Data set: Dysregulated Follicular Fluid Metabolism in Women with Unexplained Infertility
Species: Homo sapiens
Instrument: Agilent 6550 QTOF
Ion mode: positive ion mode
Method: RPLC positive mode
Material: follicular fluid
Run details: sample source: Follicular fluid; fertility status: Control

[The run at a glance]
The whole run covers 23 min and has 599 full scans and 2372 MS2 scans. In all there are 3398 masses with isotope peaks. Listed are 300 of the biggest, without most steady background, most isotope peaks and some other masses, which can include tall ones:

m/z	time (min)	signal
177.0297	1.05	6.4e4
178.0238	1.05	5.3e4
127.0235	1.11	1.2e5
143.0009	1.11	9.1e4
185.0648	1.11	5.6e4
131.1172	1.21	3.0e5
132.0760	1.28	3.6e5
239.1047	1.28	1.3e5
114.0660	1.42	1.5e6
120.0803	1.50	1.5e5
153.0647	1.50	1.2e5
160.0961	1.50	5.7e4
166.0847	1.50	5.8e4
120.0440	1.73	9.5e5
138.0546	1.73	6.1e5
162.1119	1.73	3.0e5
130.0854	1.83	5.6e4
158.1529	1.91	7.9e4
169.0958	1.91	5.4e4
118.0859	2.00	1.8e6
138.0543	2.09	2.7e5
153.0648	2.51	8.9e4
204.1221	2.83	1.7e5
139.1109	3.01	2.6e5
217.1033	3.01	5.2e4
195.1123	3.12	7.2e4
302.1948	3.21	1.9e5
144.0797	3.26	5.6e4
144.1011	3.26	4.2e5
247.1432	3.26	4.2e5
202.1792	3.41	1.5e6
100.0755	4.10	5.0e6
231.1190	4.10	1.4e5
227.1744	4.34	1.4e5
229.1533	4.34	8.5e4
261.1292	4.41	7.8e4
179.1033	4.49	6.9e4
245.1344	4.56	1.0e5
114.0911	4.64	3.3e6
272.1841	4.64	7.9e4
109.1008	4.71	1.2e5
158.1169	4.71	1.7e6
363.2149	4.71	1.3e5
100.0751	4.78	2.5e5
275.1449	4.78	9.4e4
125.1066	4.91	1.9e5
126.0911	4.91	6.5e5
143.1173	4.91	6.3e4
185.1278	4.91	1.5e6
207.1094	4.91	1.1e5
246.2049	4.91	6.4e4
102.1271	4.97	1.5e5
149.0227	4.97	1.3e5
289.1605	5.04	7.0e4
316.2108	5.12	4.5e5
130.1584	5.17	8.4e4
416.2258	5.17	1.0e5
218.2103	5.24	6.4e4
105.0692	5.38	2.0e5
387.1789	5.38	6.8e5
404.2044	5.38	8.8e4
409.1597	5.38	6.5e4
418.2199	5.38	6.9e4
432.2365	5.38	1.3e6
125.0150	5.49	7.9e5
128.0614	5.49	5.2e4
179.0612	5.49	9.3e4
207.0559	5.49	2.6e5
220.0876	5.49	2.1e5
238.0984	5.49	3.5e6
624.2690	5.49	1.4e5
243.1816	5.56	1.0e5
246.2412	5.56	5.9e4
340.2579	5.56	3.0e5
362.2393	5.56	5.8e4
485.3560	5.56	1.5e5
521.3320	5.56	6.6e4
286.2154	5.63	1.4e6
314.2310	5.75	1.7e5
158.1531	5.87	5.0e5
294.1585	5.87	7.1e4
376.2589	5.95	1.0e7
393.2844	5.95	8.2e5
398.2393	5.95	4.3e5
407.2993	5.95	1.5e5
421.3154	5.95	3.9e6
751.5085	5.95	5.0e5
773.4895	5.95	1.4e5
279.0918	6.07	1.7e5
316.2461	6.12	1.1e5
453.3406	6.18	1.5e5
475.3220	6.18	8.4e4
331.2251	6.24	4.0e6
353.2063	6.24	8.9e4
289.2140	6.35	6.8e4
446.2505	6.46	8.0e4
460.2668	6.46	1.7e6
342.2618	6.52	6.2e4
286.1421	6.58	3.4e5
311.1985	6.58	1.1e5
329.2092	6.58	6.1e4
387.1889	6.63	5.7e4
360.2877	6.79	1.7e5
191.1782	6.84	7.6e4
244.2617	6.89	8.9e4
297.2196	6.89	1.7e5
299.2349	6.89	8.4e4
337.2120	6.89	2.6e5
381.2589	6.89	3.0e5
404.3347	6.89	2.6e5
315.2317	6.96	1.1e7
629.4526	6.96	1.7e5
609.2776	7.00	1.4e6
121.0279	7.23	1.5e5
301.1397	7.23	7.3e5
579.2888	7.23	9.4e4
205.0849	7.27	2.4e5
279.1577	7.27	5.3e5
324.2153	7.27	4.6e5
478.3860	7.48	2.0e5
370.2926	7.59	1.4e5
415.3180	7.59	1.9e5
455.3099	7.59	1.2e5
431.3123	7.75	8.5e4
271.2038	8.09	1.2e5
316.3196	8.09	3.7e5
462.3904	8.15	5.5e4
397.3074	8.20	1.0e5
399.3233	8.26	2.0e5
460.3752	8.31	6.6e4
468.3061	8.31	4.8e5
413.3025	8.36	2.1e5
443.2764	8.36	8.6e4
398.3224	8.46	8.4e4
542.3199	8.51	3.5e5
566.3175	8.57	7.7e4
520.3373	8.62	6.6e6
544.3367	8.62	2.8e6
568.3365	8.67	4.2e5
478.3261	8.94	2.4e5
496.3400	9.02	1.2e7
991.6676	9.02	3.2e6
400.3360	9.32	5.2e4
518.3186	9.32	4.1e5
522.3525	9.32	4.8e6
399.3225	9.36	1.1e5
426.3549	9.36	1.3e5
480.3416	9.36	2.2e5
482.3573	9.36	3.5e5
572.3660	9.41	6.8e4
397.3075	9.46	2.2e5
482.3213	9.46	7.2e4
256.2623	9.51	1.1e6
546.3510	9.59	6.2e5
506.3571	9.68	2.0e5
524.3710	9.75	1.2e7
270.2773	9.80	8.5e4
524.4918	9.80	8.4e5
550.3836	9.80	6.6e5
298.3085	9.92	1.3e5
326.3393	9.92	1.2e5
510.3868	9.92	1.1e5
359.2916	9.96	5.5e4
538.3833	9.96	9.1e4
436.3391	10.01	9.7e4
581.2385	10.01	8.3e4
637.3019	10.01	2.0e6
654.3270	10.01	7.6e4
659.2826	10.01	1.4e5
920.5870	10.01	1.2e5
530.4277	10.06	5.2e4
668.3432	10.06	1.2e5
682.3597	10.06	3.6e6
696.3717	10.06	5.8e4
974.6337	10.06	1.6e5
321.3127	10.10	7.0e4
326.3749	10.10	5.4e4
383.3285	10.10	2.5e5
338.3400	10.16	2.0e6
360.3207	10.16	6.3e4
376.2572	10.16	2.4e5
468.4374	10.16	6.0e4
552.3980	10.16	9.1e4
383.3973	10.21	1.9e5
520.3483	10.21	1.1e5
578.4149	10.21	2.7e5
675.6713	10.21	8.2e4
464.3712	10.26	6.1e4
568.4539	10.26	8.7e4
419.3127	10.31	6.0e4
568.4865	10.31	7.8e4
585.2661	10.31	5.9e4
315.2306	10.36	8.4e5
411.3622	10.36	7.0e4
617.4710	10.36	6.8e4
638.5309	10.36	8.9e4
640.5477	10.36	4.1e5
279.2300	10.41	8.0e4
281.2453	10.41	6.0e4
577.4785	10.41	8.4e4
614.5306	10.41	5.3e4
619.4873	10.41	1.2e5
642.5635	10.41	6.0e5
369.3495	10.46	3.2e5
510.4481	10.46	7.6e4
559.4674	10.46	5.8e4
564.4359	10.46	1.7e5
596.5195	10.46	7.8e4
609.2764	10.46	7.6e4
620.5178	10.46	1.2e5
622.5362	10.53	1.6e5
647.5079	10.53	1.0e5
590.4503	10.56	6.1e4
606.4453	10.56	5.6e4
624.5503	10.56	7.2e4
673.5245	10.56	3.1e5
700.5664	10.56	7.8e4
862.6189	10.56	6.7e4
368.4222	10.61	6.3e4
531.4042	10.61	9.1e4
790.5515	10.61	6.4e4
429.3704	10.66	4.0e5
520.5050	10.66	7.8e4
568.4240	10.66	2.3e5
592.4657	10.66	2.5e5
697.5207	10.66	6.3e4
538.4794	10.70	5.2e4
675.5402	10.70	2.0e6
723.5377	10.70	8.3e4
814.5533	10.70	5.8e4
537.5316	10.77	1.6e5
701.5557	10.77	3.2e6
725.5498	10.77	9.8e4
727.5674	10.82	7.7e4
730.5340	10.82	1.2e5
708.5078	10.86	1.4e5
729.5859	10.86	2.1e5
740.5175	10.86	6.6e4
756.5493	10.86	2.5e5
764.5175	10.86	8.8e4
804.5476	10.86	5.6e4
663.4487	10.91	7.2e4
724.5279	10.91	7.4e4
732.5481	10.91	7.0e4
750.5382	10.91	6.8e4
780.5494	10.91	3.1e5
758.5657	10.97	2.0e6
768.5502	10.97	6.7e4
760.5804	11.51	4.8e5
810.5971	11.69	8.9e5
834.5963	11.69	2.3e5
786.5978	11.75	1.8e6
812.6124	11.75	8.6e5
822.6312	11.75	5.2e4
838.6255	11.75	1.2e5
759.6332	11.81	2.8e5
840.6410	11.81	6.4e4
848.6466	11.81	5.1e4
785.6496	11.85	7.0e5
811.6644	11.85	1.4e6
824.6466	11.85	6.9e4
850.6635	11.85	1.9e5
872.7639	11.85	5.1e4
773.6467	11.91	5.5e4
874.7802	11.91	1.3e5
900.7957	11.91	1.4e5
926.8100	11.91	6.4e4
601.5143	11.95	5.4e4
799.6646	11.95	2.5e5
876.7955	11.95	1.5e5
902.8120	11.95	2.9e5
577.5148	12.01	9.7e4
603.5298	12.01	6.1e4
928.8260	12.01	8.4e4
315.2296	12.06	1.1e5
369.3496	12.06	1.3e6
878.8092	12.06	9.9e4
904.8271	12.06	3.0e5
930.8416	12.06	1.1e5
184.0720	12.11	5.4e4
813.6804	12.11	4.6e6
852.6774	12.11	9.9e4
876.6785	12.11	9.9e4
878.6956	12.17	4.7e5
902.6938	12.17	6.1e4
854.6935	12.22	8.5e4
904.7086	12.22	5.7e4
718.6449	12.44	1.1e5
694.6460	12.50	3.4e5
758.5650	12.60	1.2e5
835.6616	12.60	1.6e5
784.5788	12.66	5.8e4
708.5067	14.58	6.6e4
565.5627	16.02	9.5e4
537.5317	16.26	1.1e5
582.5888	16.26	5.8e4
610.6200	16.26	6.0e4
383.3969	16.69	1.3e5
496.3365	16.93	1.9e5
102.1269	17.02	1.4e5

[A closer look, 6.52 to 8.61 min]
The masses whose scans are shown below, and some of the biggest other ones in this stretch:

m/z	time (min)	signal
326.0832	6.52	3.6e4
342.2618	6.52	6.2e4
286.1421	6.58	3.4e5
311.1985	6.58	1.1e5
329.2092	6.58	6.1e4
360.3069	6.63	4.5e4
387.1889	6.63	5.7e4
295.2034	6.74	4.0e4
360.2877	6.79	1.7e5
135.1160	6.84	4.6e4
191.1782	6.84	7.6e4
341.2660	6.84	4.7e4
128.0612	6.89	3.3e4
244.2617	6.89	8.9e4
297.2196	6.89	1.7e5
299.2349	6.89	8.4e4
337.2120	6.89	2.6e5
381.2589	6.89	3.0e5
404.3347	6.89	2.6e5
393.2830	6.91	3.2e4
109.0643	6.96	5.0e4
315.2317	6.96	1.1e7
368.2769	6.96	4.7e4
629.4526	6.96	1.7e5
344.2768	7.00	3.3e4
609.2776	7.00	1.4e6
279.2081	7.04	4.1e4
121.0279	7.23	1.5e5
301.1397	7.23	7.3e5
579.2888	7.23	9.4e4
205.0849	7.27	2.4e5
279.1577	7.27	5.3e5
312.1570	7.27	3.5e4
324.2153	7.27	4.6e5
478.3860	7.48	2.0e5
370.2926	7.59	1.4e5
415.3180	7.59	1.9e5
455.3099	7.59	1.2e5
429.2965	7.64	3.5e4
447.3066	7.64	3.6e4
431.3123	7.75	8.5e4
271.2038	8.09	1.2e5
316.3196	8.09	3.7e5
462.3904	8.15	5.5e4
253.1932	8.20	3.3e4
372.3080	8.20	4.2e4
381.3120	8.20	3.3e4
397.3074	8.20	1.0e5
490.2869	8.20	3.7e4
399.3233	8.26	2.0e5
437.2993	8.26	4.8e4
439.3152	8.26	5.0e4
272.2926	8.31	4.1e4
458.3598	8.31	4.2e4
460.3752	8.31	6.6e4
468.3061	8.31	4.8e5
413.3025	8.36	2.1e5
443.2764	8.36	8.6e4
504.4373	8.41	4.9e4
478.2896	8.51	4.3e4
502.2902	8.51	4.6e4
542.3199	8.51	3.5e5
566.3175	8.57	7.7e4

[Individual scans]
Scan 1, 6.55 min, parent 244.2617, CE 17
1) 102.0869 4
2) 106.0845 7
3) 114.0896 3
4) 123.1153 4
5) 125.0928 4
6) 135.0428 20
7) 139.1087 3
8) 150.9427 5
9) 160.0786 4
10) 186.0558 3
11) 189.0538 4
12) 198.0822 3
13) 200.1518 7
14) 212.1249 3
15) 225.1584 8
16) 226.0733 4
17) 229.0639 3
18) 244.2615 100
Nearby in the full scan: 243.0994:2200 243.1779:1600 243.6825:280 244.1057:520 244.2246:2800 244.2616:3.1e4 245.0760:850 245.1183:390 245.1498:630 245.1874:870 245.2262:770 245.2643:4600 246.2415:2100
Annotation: No confident match or formula.

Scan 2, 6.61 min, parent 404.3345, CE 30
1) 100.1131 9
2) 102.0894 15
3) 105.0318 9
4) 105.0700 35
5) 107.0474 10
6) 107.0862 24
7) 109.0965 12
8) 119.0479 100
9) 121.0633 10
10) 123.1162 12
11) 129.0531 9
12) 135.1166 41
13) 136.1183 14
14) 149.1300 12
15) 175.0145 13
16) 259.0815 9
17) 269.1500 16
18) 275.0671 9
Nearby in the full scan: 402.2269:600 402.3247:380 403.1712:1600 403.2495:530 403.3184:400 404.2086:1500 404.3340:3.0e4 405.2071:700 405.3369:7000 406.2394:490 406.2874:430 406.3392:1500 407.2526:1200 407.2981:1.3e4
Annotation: Tentative composition C22H46NO5+.
Annotated peaks: 135.1166 C10H15+; 129.0531 C6H9O3+; 123.1162 C9H15+; 121.0633 C8H9O+; 119.0479 C8H7O+; 107.0474 C7H7O+; 105.0700 C8H9+; 105.0318 C7H5O+

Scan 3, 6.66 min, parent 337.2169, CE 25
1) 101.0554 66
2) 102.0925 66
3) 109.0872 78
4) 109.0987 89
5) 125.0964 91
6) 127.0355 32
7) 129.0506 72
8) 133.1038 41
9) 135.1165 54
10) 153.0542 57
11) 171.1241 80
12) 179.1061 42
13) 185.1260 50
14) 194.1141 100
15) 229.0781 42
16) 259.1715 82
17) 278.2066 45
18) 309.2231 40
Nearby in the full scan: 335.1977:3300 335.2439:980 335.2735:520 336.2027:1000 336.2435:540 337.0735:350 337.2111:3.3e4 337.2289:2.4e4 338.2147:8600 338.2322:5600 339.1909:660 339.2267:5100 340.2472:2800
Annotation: Losses from the precursor: CO to 309.2231, C6H6 to 259.1715. By mass alone: 135.1165 C10H15+.

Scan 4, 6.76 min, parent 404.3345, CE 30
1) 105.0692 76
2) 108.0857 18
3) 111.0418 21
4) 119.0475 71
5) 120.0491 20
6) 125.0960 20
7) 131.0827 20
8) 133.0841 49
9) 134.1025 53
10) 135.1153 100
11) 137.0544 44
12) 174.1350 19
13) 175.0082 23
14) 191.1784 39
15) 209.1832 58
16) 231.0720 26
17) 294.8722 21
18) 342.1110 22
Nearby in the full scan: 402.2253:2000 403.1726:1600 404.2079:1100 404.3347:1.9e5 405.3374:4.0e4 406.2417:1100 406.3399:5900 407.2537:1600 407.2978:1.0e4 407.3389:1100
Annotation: Tentative composition C22H46NO5+. This scan alone may not settle the call.

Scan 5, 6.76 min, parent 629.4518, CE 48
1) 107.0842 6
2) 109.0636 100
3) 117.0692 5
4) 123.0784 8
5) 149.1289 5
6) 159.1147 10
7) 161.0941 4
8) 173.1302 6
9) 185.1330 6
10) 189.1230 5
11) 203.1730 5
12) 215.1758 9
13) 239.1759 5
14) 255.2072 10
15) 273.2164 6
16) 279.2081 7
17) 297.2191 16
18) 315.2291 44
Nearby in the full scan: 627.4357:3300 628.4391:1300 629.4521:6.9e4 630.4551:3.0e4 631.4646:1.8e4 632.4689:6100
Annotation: [2M+H]+ of C21H30O2; best candidate, uncertain: progesterone, CC(=O)C1CCC2C3CCC4=CC(=O)CCC4(C)C3CCC12C. Class: Steroids and steroid derivatives. This ion alone may not settle the call.
Annotated peaks: 315.2291 C21H31O2+; 297.2191 C21H29O+; 279.2081 C21H27+; 161.0941 C11H13O+; 117.0692 C9H9+; 109.0636 C7H9O+; 107.0842 C8H11+

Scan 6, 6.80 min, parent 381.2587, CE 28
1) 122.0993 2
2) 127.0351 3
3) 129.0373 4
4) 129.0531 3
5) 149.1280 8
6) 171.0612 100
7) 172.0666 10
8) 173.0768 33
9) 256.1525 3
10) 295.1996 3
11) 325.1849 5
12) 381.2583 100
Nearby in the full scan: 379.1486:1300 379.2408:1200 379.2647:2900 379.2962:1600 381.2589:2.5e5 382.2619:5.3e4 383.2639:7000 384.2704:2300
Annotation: Tentative composition C20H38NaO5+.
Annotated peaks: 381.2583 C20H38NaO5+ precursor; 173.0768 C6H14NaO4+; 171.0612 C6H12NaO4+

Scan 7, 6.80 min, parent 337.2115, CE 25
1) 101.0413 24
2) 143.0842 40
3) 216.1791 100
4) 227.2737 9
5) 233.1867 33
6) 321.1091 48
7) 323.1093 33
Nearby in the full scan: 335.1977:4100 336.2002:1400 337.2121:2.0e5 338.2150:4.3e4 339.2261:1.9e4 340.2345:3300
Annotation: Appears at about the same time as scan 5, and together they fit one molecule, C21H30O2, as [2M+H]+ there and [M+Na]+ here. The ion is then C21H30NaO2+.

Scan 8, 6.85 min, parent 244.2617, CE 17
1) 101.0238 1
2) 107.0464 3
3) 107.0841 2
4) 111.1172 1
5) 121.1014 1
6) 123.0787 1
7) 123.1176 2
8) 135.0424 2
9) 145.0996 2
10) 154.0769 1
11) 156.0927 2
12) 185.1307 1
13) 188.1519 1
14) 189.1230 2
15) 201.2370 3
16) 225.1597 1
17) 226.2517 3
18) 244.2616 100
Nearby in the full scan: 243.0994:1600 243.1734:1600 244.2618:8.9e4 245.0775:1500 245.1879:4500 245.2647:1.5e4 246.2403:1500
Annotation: Tentative composition C15H34NO+. This scan alone may not settle the call.

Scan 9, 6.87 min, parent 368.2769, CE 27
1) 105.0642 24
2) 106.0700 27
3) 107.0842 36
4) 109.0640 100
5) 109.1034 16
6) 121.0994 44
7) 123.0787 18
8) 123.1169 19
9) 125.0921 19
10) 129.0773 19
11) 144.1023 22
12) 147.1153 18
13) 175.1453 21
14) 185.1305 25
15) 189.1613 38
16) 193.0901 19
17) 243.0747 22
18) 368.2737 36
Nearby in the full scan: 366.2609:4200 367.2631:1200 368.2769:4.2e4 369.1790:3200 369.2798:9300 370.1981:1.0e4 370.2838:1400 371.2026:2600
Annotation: Ion formula C21H38NO4+; adduct and structure open. This scan alone may not settle the call.
Annotated peaks: 368.2737 C21H38NO4+ precursor; 185.1305 C14H17+; 147.1153 C11H15+; 123.1169 C9H15+; 123.0787 C8H11O+; 121.0994 C9H13+; 109.0640 C7H9O+; 107.0842 C8H11+

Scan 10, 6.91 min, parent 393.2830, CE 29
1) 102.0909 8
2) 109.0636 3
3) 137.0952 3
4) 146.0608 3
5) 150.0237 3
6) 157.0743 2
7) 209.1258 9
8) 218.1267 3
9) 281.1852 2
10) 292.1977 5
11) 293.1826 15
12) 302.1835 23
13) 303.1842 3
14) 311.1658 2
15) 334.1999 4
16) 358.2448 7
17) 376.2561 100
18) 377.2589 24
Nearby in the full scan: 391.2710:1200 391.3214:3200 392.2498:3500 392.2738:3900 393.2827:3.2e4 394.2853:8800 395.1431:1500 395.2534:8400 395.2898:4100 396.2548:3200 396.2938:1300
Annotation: Likely formula C21H33N3O3 ([M+NH4]+, ion C21H37N4O3+). Class: Benzene and substituted derivatives.
Possible structures for C21H33N3O3 [M+NH4]+ (probability): CC(C)(C)C(=O)Nc1cc(NC(=O)C(C)(C)C)cc(NC(=O)C(C)(C)C)c1, p=0.53; N-[3,5-bis(2-methylbutanoylamino)phenyl]-2-methylbutanamide, CCC(C)C(=O)Nc1cc(NC(=O)C(C)CC)cc(NC(=O)C(C)CC)c1, p=0.05; none of these, p=0.42
Annotated peaks: 376.2561 C21H34N3O3+ (NH3 lost); 358.2448 C21H32N3O2+ (H2O + NH3 lost); 293.1826 C16H25N2O3+ (C5H12N2 lost); 102.0909 C5H12NO+

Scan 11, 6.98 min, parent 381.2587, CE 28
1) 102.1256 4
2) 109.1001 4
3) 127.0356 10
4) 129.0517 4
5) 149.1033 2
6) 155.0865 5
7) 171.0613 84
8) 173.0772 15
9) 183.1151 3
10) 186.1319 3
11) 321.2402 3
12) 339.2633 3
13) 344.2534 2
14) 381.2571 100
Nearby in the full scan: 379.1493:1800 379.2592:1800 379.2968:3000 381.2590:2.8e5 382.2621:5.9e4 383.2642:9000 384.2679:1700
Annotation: Tentative composition C20H38NaO5+.
Annotated peaks: 381.2571 C20H38NaO5+ precursor; 173.0772 C6H14NaO4+; 171.0613 C6H12NaO4+; 129.0517 C4H10NaO3+; 127.0356 C4H8NaO3+; 109.1001 C8H13+

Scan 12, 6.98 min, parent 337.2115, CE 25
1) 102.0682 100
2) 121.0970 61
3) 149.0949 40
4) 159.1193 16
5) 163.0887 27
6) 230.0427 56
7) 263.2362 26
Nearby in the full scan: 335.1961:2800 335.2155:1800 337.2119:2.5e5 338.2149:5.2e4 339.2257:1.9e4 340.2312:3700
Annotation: This mass peaks at the same time as that of scan 5, and together they fit one molecule, C21H30O2, as [2M+H]+ there and [M+Na]+ here. That would make the ion C21H30NaO2+.

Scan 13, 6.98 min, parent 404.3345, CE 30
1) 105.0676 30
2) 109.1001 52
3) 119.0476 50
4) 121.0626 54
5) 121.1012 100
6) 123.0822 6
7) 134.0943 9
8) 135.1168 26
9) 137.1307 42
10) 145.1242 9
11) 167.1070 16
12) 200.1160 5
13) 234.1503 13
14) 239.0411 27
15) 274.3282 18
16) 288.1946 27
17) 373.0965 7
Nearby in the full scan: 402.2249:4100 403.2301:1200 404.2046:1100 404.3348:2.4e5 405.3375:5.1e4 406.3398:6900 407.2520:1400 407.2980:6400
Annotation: Tentative composition C22H46NO5+.
Possible structures for C22H42O5 [M+NH4]+ (probability): 3-(10-hydroxydecanoyloxy)dodecanoic acid, CCCCCCCCCC(CC(=O)O)OC(=O)CCCCCCCCCO, p=0.14; 2-(2-hydroxyethoxy)ethyl (Z,12R)-12-hydroxyoctadec-9-enoate, CCCCCCC(O)CC=CCCCCCCCC(=O)OCCOCCO, p=0.08; none of these, p=0.78
Annotated peaks: 137.1307 C10H17+; 135.1168 C10H15+; 121.1012 C9H13+; 119.0476 C8H7O+; 109.1001 C8H13+

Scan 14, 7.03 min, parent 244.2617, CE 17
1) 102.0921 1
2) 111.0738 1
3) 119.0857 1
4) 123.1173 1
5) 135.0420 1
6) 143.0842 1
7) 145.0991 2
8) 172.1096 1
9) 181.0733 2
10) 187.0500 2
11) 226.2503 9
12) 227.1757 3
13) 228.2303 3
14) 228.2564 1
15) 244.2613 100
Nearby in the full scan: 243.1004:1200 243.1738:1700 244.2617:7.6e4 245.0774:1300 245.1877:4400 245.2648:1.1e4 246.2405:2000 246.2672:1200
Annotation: Tentative composition C15H34NO+.

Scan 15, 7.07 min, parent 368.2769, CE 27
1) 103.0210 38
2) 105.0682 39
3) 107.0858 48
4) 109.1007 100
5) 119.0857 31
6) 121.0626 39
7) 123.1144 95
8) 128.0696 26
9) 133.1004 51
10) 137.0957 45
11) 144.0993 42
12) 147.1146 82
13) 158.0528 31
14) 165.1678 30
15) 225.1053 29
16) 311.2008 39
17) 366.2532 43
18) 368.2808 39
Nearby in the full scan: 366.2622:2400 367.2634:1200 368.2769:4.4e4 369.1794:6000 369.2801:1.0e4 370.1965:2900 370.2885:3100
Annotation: Tentative composition C21H38NO4+. This scan alone may not settle the call. Some main peaks are unassigned, so the spectrum may be mixed.

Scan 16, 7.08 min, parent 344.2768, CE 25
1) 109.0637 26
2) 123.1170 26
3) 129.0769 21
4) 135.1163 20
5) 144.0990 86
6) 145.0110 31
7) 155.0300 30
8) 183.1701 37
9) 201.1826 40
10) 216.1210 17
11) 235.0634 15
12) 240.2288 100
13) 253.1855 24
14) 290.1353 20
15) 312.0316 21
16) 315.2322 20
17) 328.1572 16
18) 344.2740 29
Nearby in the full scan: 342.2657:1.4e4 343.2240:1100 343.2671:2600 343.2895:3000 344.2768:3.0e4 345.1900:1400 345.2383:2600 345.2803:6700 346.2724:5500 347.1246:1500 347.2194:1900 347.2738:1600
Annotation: Tentative composition C19H38NO4+. Some main peaks are unassigned, so the spectrum may be mixed.

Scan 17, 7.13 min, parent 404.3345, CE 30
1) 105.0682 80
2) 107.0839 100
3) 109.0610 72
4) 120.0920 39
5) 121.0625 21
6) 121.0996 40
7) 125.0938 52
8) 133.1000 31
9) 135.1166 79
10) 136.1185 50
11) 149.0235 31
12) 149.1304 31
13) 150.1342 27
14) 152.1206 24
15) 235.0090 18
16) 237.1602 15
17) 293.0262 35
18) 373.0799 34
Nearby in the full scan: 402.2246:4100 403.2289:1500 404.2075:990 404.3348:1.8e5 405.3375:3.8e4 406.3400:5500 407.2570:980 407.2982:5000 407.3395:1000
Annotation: Tentative composition C22H46NO5+.

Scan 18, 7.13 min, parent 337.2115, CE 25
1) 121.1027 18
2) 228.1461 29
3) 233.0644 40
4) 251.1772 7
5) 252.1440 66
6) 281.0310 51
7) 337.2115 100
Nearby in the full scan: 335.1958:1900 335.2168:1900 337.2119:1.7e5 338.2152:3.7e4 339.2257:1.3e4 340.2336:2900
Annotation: This mass peaks at the same time as that of scan 5, and together they fit one molecule, C21H30O2, as [2M+H]+ there and [M+Na]+ here. So this ion is probably C21H30NaO2+.

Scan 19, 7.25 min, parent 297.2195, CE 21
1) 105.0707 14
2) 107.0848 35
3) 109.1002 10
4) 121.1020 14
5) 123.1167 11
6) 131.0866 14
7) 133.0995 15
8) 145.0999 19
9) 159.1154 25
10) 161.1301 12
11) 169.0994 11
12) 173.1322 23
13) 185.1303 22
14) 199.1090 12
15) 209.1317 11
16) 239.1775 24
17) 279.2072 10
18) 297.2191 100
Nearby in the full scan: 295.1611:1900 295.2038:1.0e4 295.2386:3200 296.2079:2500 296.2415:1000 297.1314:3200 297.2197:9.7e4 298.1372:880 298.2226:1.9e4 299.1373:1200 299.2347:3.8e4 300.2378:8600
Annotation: This mass peaks at the same time as that of scan 5, and the two masses fit one molecule, C21H30O2, as [2M+H]+ there and [M+H-H2O]+ here. That would make the ion C21H29O+.
Possible structures (probability): progesterone, CC(=O)C1CCC2C3CCC4=CC(=O)CCC4(C)C3CCC12C as [M+H-H2O]+, p=0.09; CC(=O)C1CCC2C3=CC=C4C=CCCC4(C)C3CCC12C as [M+H]+, p=0.04; none of these, p=0.87
Annotated peaks: 297.2191 C21H29O+ precursor; 239.1775 C18H23+ (C3H6O lost); 209.1317 C16H17+ (C5H12O lost); 185.1303 C14H17+ (C7H12O lost); 173.1322 C13H17+ (C8H12O lost); 169.0994 C13H13+ (C8H16O lost); 159.1154 C12H15+ (C9H14O lost); 145.0999 C11H13+ (C10H16O lost); 133.0995 C10H13+ (C11H16O lost); 123.1167 C9H15+ (C12H14O lost); 109.1002 C8H13+ (C13H16O lost); 107.0848 C8H11+ (C13H18O lost)

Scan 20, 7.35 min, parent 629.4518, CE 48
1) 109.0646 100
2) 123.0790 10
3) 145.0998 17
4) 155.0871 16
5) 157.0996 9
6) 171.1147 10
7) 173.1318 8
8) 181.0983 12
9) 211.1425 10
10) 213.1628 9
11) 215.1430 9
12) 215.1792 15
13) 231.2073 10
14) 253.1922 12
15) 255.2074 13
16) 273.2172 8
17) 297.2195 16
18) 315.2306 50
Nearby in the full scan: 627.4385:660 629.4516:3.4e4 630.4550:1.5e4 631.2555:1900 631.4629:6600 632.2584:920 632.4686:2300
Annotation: Ion formula C42H61O4+; adduct and structure open. Class: Steroids and steroid derivatives.
Annotated peaks: 315.2306 C21H31O2+; 297.2195 C21H29O+; 253.1922 C19H25+; 213.1628 C16H21+; 173.1318 C13H17+; 171.1147 C13H15+; 157.0996 C12H13+; 145.0998 C11H13+; 123.0790 C8H11O+; 109.0646 C7H9O+

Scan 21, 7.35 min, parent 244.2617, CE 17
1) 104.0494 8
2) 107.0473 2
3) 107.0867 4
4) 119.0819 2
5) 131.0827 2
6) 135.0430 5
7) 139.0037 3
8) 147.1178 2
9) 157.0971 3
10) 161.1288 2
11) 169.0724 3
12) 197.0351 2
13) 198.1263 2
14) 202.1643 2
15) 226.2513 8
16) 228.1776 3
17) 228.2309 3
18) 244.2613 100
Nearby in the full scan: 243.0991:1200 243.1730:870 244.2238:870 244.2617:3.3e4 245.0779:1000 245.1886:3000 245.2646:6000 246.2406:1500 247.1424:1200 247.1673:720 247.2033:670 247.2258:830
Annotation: Tentative composition C15H34NO+.

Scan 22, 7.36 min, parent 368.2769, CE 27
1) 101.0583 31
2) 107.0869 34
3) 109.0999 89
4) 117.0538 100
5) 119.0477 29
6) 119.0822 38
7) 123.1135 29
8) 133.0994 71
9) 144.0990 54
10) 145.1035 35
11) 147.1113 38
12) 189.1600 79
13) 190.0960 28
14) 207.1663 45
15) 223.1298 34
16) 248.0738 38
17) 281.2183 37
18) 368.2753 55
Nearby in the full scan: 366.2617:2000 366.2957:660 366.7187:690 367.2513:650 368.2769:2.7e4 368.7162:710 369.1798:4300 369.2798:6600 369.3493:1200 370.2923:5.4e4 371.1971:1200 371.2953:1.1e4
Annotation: Tentative composition C21H38NO4+. Some main peaks are unassigned, so the spectrum may be mixed.

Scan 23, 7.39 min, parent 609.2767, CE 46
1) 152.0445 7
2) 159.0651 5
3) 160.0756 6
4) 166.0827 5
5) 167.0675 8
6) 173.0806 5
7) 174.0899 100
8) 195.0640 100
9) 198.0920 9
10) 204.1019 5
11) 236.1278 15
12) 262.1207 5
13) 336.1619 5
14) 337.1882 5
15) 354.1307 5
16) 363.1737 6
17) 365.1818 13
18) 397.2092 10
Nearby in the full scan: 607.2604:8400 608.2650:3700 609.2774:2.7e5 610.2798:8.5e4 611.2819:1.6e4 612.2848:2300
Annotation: C33H40N2O9, [M+H]+: Reserpine or an isomer (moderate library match). COC(=O)C1C2CC3c4[nH]c5cc(OC)ccc5c4CCN3CC2CC(OC(=O)c2cc(OC)c(OC)c(OC)c2)C1OC. Class: Yohimbine alkaloids.
Annotated peaks: 397.2092 C23H29N2O4+; 365.1818 C22H25N2O3+; 336.1619 C14H26NO8+; 262.1207 C18H16NO+; 236.1278 C13H18NO3+; 195.0640 C10H11O4+; 174.0899 C11H12NO+; 159.0651 C7H11O4+

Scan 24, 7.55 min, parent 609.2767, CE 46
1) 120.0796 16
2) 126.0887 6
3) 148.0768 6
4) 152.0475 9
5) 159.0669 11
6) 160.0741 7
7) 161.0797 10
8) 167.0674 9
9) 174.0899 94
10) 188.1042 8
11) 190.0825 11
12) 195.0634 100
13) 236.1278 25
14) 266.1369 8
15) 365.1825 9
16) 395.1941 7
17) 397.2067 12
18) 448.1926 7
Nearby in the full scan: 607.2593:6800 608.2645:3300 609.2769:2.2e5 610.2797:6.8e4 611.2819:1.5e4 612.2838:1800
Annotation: Tentative: Reserpine (C33H40N2O9, [M+H]+), c1(OC)cc(C(=O)OC2CC3CN4CCc5c([nH]c6cc(OC)ccc56)C4CC3C(C(=O)OC)C2OC)cc(OC)c1OC, or a close isomer. (Alkaloids and derivatives / Yohimbine alkaloids).
Annotated peaks: 448.1926 C23H30NO8+ (C10H11NO lost); 365.1825 C22H25N2O3+; 236.1278 C13H18NO3+; 195.0634 C10H11O4+; 174.0899 C11H12NO+; 160.0741 C10H10NO+; 159.0669 C10H9NO+•; 152.0475 C11H6N+

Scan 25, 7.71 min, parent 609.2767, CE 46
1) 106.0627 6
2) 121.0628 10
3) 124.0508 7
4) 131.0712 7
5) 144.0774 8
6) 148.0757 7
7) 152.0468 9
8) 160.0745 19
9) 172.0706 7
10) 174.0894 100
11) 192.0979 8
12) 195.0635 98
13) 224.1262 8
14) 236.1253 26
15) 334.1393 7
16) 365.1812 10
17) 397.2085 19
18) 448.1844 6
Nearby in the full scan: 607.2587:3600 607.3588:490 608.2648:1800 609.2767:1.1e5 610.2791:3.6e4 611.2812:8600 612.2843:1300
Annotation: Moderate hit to Reserpine, COC(=O)C1C2CC3c4[nH]c5cc(OC)ccc5c4CCN3CC2CC(OC(=O)c2cc(OC)c(OC)c(OC)c2)C1OC; C33H40N2O9 as [M+H]+. The formula is firmer than the structure. Class: Alkaloids and derivatives > Yohimbine alkaloids.
Annotated peaks: 397.2085 C23H29N2O4+; 236.1253 C13H18NO3+; 224.1262 C12H18NO3+; 195.0635 C10H11O4+; 174.0894 C11H12NO+; 160.0745 C10H10NO+

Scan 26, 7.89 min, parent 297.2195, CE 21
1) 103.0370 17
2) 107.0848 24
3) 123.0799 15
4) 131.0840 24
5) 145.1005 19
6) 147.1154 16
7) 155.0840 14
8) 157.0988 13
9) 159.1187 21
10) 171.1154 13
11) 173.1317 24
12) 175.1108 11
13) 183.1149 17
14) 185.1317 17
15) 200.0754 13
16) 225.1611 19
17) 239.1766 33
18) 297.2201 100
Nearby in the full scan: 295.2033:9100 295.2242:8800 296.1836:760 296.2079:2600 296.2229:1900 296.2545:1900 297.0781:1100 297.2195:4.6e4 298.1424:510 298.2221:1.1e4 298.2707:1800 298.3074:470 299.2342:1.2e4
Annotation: This mass peaks at the same time as that of scan 5, and the two masses fit one molecule, C21H30O2, as [2M+H]+ there and [M+H-H2O]+ here. So this ion is probably C21H29O+.
Annotated peaks: 297.2201 C21H29O+ precursor; 239.1766 C18H23+ (C3H6O lost); 225.1611 C17H21+ (C4H8O lost); 185.1317 C14H17+ (C7H12O lost); 183.1149 C14H15+ (C7H14O lost); 175.1108 C12H15O+ (C9H14 lost); 173.1317 C13H17+ (C8H12O lost); 171.1154 C13H15+ (C8H14O lost); 155.0840 C12H11+ (C9H18O lost); 147.1154 C11H15+ (C10H14O lost); 145.1005 C11H13+ (C10H16O lost); 131.0840 C10H11+ (C11H18O lost); 123.0799 C8H11O+ (C13H18 lost); 107.0848 C8H11+ (C13H18O lost)

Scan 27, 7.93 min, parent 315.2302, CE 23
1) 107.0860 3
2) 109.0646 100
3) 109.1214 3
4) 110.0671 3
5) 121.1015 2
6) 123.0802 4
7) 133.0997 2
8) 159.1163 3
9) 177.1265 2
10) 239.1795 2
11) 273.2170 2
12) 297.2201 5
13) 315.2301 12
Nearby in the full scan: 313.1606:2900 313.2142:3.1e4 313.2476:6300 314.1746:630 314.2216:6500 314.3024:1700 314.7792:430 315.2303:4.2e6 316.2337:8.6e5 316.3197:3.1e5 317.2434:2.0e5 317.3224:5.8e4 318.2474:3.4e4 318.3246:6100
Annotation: Likely progesterone, CC(=O)C1CCC2C3CCC4=CC(=O)CCC4(C)C3CCC12C or a close isomer (C21H30O2, [M+H]+). Class: Steroids and steroid derivatives.
Possible structures for C21H30O2 [M+H]+ (probability): progesterone, CC(=O)C1CCC2C3CCC4=CC(=O)CCC4(C)C3CCC12C, p=0.29; C=C1CCC(O)CC1=CC=C1CCCC2(C)C(C(C)=O)CCC12, p=0.08; CC(=O)C1CCC2C1CCC1(C)C2CCC2=CC(=O)CCC21C, p=0.07; CC(C)C12CCC3C(CCC4=CC(=O)CCC43C)C1CCC2=O, p=0.04; none of these, p=0.52
Annotated peaks: 315.2301 C21H31O2+ precursor; 297.2201 C21H29O+ (H2O lost); 123.0802 C8H11O+ (C13H20O lost); 109.0646 C7H9O+

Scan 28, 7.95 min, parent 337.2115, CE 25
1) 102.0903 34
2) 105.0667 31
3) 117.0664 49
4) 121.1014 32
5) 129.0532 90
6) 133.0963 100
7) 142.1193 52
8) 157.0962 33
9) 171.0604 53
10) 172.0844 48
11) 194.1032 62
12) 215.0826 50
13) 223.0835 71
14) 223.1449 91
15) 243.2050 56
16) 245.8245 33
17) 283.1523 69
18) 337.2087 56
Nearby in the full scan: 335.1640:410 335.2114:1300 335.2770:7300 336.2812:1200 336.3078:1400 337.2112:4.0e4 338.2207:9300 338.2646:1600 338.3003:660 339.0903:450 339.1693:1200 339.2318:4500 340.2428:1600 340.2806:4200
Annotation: This mass peaks at the same time as that of scan 5, and together they fit one molecule, C21H30O2, as [2M+H]+ there and [M+Na]+ here. Going by this scan only: By mass alone: 157.0962 C7H13N2O2+, 133.0963 C5H13N2O2+.

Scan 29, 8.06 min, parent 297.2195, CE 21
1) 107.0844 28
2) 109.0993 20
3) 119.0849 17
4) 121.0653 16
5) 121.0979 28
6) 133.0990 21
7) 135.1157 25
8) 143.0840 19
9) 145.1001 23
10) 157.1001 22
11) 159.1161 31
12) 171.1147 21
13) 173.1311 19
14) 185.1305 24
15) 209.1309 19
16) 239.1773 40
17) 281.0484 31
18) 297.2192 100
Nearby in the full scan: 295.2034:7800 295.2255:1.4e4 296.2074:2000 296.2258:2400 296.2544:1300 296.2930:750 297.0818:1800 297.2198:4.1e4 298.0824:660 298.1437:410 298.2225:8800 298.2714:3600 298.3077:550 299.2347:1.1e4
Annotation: This mass peaks at the same time as that of scan 5, and the two masses fit one molecule, C21H30O2, as [2M+H]+ there and [M+H-H2O]+ here. So this ion is probably C21H29O+.
Annotated peaks: 297.2192 C21H29O+ precursor; 239.1773 C18H23+ (C3H6O lost); 209.1309 C16H17+ (C5H12O lost); 185.1305 C14H17+ (C7H12O lost); 173.1311 C13H17+ (C8H12O lost); 171.1147 C13H15+ (C8H14O lost); 159.1161 C12H15+ (C9H14O lost); 157.1001 C12H13+ (C9H16O lost); 145.1001 C11H13+ (C10H16O lost); 143.0840 C11H11+ (C10H18O lost); 135.1157 C10H15+ (C11H14O lost); 119.0849 C9H11+ (C12H18O lost); 107.0844 C8H11+ (C13H18O lost)

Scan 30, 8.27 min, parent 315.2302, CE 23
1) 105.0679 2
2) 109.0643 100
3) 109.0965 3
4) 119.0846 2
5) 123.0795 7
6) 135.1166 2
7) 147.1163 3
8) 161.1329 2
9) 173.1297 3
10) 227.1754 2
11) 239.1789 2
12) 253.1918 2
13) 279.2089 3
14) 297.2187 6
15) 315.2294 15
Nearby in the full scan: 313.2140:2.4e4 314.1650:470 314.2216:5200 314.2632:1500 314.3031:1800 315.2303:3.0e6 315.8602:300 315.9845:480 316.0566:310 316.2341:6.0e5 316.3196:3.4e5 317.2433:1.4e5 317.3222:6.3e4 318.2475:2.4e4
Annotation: Likely progesterone, CC(=O)C1CCC2C3CCC4=CC(=O)CCC4(C)C3CCC12C or a close isomer (C21H30O2, [M+H]+). Class: Steroids and steroid derivatives.
Possible structures for C21H30O2 [M+H]+ (probability): progesterone, CC(=O)C1CCC2C3CCC4=CC(=O)CCC4(C)C3CCC12C, p=0.29; C=C1CCC(O)CC1=CC=C1CCCC2(C)C(C(C)=O)CCC12, p=0.08; CC(=O)C1CCC2C1CCC1(C)C2CCC2=CC(=O)CCC21C, p=0.07; CC(C)C12CCC3C(CCC4=CC(=O)CCC43C)C1CCC2=O, p=0.04; none of these, p=0.52
Annotated peaks: 315.2294 C21H31O2+ precursor; 297.2187 C21H29O+ (H2O lost); 123.0795 C8H11O+ (C13H20O lost); 109.0643 C7H9O+

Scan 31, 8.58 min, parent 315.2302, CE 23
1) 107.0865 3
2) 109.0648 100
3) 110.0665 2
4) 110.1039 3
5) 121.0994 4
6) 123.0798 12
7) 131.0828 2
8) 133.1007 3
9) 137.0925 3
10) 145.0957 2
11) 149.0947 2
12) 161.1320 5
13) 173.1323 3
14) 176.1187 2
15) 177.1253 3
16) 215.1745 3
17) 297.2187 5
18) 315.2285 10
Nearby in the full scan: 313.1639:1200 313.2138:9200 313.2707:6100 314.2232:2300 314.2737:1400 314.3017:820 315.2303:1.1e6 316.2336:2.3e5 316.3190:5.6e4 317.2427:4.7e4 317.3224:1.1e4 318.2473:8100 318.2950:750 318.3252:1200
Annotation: [M+H]+ of C21H30O2; best candidate, uncertain: progesterone, CC(=O)C1CCC2C3CCC4=CC(=O)CCC4(C)C3CCC12C. Class: Steroids and steroid derivatives.
Possible structures for C21H30O2 [M+H]+ (probability): progesterone, CC(=O)C1CCC2C3CCC4=CC(=O)CCC4(C)C3CCC12C, p=0.59; C=C1CCC(O)CC1=CC=C1CCCC2(C)C(C(C)=O)CCC12, p=0.08; CC(=O)C1CCC2C1CCC1(C)C2CCC2=CC(=O)CCC21C, p=0.07; CC(C)C12CCC3C(CCC4=CC(=O)CCC43C)C1CCC2=O, p=0.04; none of these, p=0.22
Annotated peaks: 315.2285 C21H31O2+ precursor; 297.2187 C21H29O+ (H2O lost); 161.1320 C12H17+ (C9H14O2 lost); 123.0798 C8H11O+ (C13H20O lost); 121.0994 C9H13+ (C12H18O2 lost); 109.0648 C7H9O+

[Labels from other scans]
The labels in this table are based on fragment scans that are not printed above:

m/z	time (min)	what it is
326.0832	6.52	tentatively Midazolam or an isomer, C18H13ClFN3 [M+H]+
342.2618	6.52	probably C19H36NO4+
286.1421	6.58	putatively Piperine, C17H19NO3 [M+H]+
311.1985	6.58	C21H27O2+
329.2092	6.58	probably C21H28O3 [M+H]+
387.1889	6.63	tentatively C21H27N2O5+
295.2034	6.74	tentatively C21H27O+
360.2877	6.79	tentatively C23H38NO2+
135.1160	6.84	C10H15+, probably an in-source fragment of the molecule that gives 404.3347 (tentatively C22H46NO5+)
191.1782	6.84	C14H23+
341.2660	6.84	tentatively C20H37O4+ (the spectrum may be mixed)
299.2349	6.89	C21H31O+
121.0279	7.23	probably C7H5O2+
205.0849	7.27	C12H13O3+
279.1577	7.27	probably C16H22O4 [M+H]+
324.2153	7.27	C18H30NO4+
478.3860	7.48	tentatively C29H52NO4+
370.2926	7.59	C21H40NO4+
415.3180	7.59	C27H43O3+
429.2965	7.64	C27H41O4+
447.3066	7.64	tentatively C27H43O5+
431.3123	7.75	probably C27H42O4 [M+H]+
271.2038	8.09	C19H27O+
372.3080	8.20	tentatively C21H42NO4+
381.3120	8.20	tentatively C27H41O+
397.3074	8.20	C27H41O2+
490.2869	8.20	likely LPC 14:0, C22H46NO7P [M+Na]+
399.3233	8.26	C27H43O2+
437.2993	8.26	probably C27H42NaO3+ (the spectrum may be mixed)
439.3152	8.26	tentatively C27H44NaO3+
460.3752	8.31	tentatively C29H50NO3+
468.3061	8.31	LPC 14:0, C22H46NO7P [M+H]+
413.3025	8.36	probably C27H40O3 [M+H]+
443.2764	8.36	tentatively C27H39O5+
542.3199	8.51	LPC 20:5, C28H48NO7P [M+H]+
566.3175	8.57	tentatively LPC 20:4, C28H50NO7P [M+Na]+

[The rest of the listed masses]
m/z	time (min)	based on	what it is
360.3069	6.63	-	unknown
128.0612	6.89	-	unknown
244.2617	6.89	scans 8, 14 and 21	tentatively C15H34NO+
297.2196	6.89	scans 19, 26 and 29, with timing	probably [M+H-H2O]+ of the molecule that gives 629.4526 (tentatively progesterone)
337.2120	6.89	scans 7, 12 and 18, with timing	probably [M+Na]+ of the molecule that gives 629.4526 (tentatively progesterone)
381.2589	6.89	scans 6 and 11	tentatively C20H38NaO5+
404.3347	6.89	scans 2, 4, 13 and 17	tentatively C22H46NO5+
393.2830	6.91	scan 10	probably C21H33N3O3 [M+NH4]+
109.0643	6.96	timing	probably an in-source fragment of the molecule that gives 629.4526 (tentatively progesterone)
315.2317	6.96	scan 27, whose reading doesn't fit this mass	unknown
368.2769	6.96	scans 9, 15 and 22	probably C21H38NO4+
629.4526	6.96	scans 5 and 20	tentatively progesterone, C21H30O2 [2M+H]+
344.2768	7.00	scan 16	tentatively C19H38NO4+ (the spectrum may be mixed)
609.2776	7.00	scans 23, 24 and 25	tentatively Reserpine or an isomer, C33H40N2O9 [M+H]+, often an added standard
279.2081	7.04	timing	probably [M+H-2H2O]+ of the molecule that gives 629.4526 (tentatively progesterone)
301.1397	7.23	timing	probably [M+Na]+ of the molecule that gives 279.1577 (C16H22O4)
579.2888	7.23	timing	probably [2M+Na]+ of the molecule that gives 279.1577 (C16H22O4)
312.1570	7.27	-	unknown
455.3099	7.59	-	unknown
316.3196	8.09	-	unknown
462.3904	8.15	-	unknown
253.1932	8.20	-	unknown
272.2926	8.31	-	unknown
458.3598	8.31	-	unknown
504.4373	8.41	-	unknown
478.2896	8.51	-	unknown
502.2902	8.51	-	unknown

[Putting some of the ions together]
- At 6.96 min, 5 masses probably come from one molecule, tentatively progesterone (C21H30O2): 629.4526 [2M+H]+, 337.2120 [M+Na]+, 297.2196 [M+H-H2O]+, 279.2081 [M+H-2H2O]+ and 109.0643 fragment.
- At 7.27 min, 3 masses probably come from one molecule, C16H22O4: 279.1577 [M+H]+, 301.1397 [M+Na]+ and 579.2888 [2M+Na]+.